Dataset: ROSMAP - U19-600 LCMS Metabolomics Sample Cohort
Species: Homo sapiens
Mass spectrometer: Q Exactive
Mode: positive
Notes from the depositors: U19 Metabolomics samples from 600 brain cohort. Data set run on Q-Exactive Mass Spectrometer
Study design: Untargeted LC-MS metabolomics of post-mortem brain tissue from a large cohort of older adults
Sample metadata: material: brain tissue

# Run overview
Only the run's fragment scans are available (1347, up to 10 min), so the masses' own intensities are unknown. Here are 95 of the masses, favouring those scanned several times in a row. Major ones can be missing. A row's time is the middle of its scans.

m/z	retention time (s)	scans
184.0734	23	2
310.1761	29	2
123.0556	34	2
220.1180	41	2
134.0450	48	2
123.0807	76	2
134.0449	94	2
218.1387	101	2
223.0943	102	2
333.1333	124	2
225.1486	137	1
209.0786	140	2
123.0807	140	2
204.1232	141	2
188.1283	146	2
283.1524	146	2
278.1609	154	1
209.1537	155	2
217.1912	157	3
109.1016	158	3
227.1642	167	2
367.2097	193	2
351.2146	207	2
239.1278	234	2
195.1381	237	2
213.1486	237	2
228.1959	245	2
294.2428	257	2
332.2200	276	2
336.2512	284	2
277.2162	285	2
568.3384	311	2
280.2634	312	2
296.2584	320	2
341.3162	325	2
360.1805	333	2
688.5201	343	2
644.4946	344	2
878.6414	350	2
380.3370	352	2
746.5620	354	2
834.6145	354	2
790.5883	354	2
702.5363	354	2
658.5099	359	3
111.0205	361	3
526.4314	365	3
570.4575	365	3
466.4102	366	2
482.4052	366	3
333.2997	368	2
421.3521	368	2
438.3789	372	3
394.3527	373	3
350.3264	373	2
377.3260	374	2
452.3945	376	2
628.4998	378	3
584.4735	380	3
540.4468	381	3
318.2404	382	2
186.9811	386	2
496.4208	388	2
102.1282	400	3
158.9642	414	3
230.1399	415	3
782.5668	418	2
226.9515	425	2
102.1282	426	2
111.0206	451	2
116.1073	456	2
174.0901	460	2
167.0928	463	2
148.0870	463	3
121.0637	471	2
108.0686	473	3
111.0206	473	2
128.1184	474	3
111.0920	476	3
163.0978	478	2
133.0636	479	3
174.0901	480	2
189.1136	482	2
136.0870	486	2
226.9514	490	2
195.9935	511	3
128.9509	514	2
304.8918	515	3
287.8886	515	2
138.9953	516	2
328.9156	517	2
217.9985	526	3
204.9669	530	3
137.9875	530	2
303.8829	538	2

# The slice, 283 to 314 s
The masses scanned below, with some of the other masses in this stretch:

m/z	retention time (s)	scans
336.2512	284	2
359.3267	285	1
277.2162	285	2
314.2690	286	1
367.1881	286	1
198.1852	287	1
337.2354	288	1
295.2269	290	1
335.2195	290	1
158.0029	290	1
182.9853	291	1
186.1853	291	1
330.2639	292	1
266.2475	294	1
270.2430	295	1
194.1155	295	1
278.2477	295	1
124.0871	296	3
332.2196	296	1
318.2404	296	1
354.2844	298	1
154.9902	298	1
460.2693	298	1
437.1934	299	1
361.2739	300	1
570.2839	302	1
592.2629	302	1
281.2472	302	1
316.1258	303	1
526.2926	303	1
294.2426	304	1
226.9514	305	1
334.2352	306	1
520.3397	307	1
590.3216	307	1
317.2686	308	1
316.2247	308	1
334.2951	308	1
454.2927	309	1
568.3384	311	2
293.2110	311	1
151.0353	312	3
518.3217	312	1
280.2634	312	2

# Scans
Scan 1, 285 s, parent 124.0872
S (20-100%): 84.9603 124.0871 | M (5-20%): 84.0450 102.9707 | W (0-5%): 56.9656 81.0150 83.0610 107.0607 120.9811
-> Best ion formula, uncertain: C6H10N3+. This spectrum alone may not be enough to confirm it.

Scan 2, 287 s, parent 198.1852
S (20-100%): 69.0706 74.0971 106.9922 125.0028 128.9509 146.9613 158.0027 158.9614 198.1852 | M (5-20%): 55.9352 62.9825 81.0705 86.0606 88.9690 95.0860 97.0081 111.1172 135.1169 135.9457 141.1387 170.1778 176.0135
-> Likely inorganic or metal-containing ion. This scan alone may not settle the call.

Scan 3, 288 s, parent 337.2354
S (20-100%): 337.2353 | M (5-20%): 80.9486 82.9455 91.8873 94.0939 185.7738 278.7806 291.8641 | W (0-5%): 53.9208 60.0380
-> Composition C18H34NaO4+; not identified further. Another ion of the same compound would help confirm this.

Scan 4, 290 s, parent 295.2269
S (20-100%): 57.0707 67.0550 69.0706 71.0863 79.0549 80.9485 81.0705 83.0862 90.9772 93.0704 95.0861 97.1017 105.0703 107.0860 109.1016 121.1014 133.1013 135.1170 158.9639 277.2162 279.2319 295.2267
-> C18H31O3+; most likely C18H30O3 as [M+H]+. No structure assigned.
Peaks:
- 57.0707: C4H9+
- 67.0550: C5H7+
- 69.0706: C5H9+
- 71.0863: C5H11+
- 79.0549: C6H7+
- 81.0705: C6H9+
- 83.0862: C6H11+
- 93.0704: C7H9+
- 95.0861: C7H11+
- 97.1017: C7H13+
- 105.0703: C8H9+
- 107.0860: C8H11+
- 109.1016: C8H13+
- 121.1014: C9H13+
- 133.1013: C10H13+
- 135.1170: C10H15+
- 277.2162: C18H29O2+ loss of H2O
- 295.2267: C18H31O3+ precursor

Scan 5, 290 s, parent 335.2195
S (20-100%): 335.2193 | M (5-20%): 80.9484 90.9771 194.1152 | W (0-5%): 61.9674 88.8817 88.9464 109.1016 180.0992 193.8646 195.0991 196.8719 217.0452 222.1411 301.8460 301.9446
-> Composition C18H32NaO4+; not identified further. This scan alone may not settle the call.

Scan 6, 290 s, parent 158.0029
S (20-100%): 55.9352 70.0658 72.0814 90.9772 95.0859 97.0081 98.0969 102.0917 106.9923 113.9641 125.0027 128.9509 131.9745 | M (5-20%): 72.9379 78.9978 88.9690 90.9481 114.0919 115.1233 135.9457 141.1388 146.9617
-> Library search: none. Formula: undetermined.

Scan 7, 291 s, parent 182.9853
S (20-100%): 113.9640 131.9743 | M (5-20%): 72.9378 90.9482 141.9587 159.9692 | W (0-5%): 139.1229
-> Likely inorganic or metal-containing ion.

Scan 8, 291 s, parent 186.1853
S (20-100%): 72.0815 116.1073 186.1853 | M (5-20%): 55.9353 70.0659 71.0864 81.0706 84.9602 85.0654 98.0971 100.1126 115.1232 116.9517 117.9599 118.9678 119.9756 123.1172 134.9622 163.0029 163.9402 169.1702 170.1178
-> C11H24NO+; most likely C11H23NO as [M+H]+. No structure assigned.
Peaks:
- 70.0659: C4H8N+
- 71.0864: C5H11+
- 72.0815: C4H10N+
- 81.0706: C6H9+
- 85.0654: C5H9O+
- 98.0971: C6H12N+ loss of C5H12O
- 100.1126: C6H14N+ loss of C5H10O
- 116.1073: C6H14NO+ loss of C5H10
- 123.1172: C9H15+
- 186.1853: C11H24NO+ precursor

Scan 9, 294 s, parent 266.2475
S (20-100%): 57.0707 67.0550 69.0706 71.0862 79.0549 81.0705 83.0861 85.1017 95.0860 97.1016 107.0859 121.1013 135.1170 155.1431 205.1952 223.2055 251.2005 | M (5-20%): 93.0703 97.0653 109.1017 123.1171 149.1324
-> Composition C17H32NO+; not identified further. This scan alone may not settle the call.
Peaks:
- 57.0707: C4H9+
- 67.0550: C5H7+
- 69.0706: C5H9+
- 71.0862: C5H11+
- 79.0549: C6H7+
- 81.0705: C6H9+
- 83.0861: C6H11+
- 85.1017: C6H13+
- 93.0703: C7H9+
- 95.0860: C7H11+
- 97.0653: C6H9O+
- 97.1016: C7H13+
- 107.0859: C8H11+
- 109.1017: C8H13+
- 121.1013: C9H13+
- 123.1171: C9H15+
- 135.1170: C10H15+
- 149.1324: C11H17+
- 155.1431: C10H19O+
- 205.1952: C15H25+ loss of C2H7NO
- 223.2055: C15H27O+ loss of C2H5N

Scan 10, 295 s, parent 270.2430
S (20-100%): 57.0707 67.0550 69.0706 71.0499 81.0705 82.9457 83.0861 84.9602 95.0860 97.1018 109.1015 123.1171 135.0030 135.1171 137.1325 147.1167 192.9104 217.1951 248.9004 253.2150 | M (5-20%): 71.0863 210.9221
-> C16H32NO2+; most likely C16H28O2 as [M+NH4]+. No structure assigned.
Peaks:
- 57.0707: C4H9+
- 67.0550: C5H7+
- 69.0706: C5H9+
- 71.0499: C4H7O+
- 71.0863: C5H11+
- 81.0705: C6H9+
- 83.0861: C6H11+
- 95.0860: C7H11+
- 97.1018: C7H13+
- 109.1015: C8H13+
- 123.1171: C9H15+
- 135.1171: C10H15+
- 137.1325: C10H17+
- 147.1167: C11H15+
- 217.1951: C16H25+ loss of 2 H2O + NH3

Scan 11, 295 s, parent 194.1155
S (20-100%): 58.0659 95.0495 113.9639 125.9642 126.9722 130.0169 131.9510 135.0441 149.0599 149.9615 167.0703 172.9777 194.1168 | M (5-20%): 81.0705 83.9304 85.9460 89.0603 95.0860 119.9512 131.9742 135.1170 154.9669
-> Likely inorganic or metal-containing ion. This scan alone may not settle the call.

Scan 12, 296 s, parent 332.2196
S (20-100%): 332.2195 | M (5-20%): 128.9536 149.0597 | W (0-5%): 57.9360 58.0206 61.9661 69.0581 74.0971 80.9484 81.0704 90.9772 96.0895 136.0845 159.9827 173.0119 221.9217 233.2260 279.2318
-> Best ion formula, uncertain: C18H31NNaO3+. This scan alone may not settle the call.

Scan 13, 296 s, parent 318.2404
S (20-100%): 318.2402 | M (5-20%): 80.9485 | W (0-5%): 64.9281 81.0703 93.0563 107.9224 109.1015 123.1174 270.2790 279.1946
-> Composition C18H33NNaO2+; not identified further. Another ion of the same compound would help confirm this.

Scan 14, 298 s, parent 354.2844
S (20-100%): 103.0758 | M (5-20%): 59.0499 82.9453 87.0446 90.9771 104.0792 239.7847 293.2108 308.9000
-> C17H40NO6+; most likely C17H36O6 as [M+NH4]+. No structure assigned. Likely class: Organooxygen compounds.
Peaks:
- 59.0499: C3H7O+
- 87.0446: C4H7O2+
- 103.0758: C5H11O2+
Possible structures for C17H36O6 [M+NH4]+ (probability):
- CCCCCCOCCOCCOCCOCCOCCOC (0.15)
- something else (0.85)

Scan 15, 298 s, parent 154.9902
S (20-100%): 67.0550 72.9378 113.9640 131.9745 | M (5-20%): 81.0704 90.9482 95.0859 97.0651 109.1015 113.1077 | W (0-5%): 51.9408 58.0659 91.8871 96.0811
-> Probably not a sample metabolite as such: iron adduct ion, FeC4H7N2O+.

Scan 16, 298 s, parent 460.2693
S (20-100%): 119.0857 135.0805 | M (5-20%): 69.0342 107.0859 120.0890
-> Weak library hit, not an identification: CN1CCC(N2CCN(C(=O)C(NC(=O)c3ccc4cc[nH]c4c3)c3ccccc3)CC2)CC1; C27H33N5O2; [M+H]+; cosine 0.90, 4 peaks. Formula candidates: C26H38NO6+, score 0.82. Under C26H38NO6+: fragment formulas: 135.0805 C9H11O+, 119.0857 C9H11+, 107.0859 C8H11+, 69.0342 C4H5O+.

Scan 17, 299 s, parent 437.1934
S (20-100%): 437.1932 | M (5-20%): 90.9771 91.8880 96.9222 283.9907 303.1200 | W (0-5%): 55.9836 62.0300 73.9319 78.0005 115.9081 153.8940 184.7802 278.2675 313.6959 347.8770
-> C24H30NaO6+; most likely C24H30O6 as [M+Na]+. No structure assigned.

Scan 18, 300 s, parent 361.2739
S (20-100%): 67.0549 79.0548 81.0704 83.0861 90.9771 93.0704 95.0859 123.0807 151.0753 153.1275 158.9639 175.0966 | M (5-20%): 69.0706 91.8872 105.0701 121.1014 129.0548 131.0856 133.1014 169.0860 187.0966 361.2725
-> Composition C23H37O3+; not identified further.
Peaks:
- 67.0549: C5H7+
- 69.0706: C5H9+
- 79.0548: C6H7+
- 81.0704: C6H9+
- 83.0861: C6H11+
- 93.0704: C7H9+
- 95.0859: C7H11+
- 105.0701: C8H9+
- 121.1014: C9H13+
- 123.0807: C8H11O+
- 129.0548: C6H9O3+
- 131.0856: C10H11+
- 133.1014: C10H13+
- 151.0753: C9H11O2+
- 153.1275: C10H17O+
- 169.0860: C9H13O3+
- 361.2725: C23H37O3+ precursor

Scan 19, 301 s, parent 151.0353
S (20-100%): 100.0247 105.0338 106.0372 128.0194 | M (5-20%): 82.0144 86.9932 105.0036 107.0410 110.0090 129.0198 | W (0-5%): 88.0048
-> Probably not a sample metabolite as such: magnesium adduct ion, MgC5H7N2O2+.

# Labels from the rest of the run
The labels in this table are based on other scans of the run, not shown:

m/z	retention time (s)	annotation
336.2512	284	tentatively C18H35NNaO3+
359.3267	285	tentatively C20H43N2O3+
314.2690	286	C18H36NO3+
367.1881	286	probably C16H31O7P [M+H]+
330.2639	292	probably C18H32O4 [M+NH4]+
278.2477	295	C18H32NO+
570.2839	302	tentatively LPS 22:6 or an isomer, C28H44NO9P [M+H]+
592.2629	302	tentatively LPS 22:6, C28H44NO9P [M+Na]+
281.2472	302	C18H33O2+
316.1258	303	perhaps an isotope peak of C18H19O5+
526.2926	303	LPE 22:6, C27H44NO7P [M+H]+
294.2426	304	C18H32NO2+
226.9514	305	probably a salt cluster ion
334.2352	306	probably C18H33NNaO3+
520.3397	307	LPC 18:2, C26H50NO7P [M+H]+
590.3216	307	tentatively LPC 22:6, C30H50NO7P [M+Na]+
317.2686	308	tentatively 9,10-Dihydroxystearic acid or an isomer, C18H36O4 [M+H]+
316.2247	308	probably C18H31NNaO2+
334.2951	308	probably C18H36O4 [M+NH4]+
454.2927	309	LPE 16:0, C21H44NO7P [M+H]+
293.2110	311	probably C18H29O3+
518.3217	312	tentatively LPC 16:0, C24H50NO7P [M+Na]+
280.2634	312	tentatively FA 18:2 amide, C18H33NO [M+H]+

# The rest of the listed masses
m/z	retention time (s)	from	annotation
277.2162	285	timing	probably [M+H-H2O]+ of the molecule that gives 295.2269 (C18H30O3)
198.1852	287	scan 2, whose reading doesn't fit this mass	unlabelled
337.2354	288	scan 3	probably C18H34NaO4+
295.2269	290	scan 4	probably C18H30O3 [M+H]+
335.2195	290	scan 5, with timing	probably [M+Na]+ of the molecule that gives 330.2639 (C18H32O4)
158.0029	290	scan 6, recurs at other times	unlabelled (perhaps background, or a peak's tail)
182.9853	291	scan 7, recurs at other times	probably an inorganic or metal-containing ion (perhaps background, or a peak's tail)
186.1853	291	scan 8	probably C11H23NO [M+H]+
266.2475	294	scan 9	probably C17H32NO+
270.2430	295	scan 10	probably C16H28O2 [M+NH4]+
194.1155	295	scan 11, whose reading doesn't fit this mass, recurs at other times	unlabelled (perhaps background, or a peak's tail)
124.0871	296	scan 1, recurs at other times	tentatively C6H10N3+ (perhaps background, or a peak's tail)
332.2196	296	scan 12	tentatively C18H31NNaO3+
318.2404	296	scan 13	probably C18H33NNaO2+
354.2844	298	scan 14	probably C17H36O6 [M+NH4]+
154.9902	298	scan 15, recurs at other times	probably an iron adduct ion (perhaps background, or a peak's tail)
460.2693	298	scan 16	unlabelled
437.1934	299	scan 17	probably C24H30O6 [M+Na]+
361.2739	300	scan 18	C23H37O3+
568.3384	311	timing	probably [M+H]+ of the molecule that gives 590.3216 (tentatively LPC 22:6)
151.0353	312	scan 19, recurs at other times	probably a magnesium adduct ion (perhaps background, or a peak's tail)

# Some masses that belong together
- At 290 s, 2 masses probably come from one molecule, C18H30O3: 295.2269 [M+H]+ and 277.2162 [M+H-H2O]+.
- At 292 s, 2 masses probably come from one molecule, C18H32O4: 330.2639 [M+NH4]+ and 335.2195 [M+Na]+.
- At 307 s, 2 masses probably come from one molecule, tentatively LPC 22:6 (C30H50NO7P): 590.3216 [M+Na]+ and 568.3384 [M+H]+.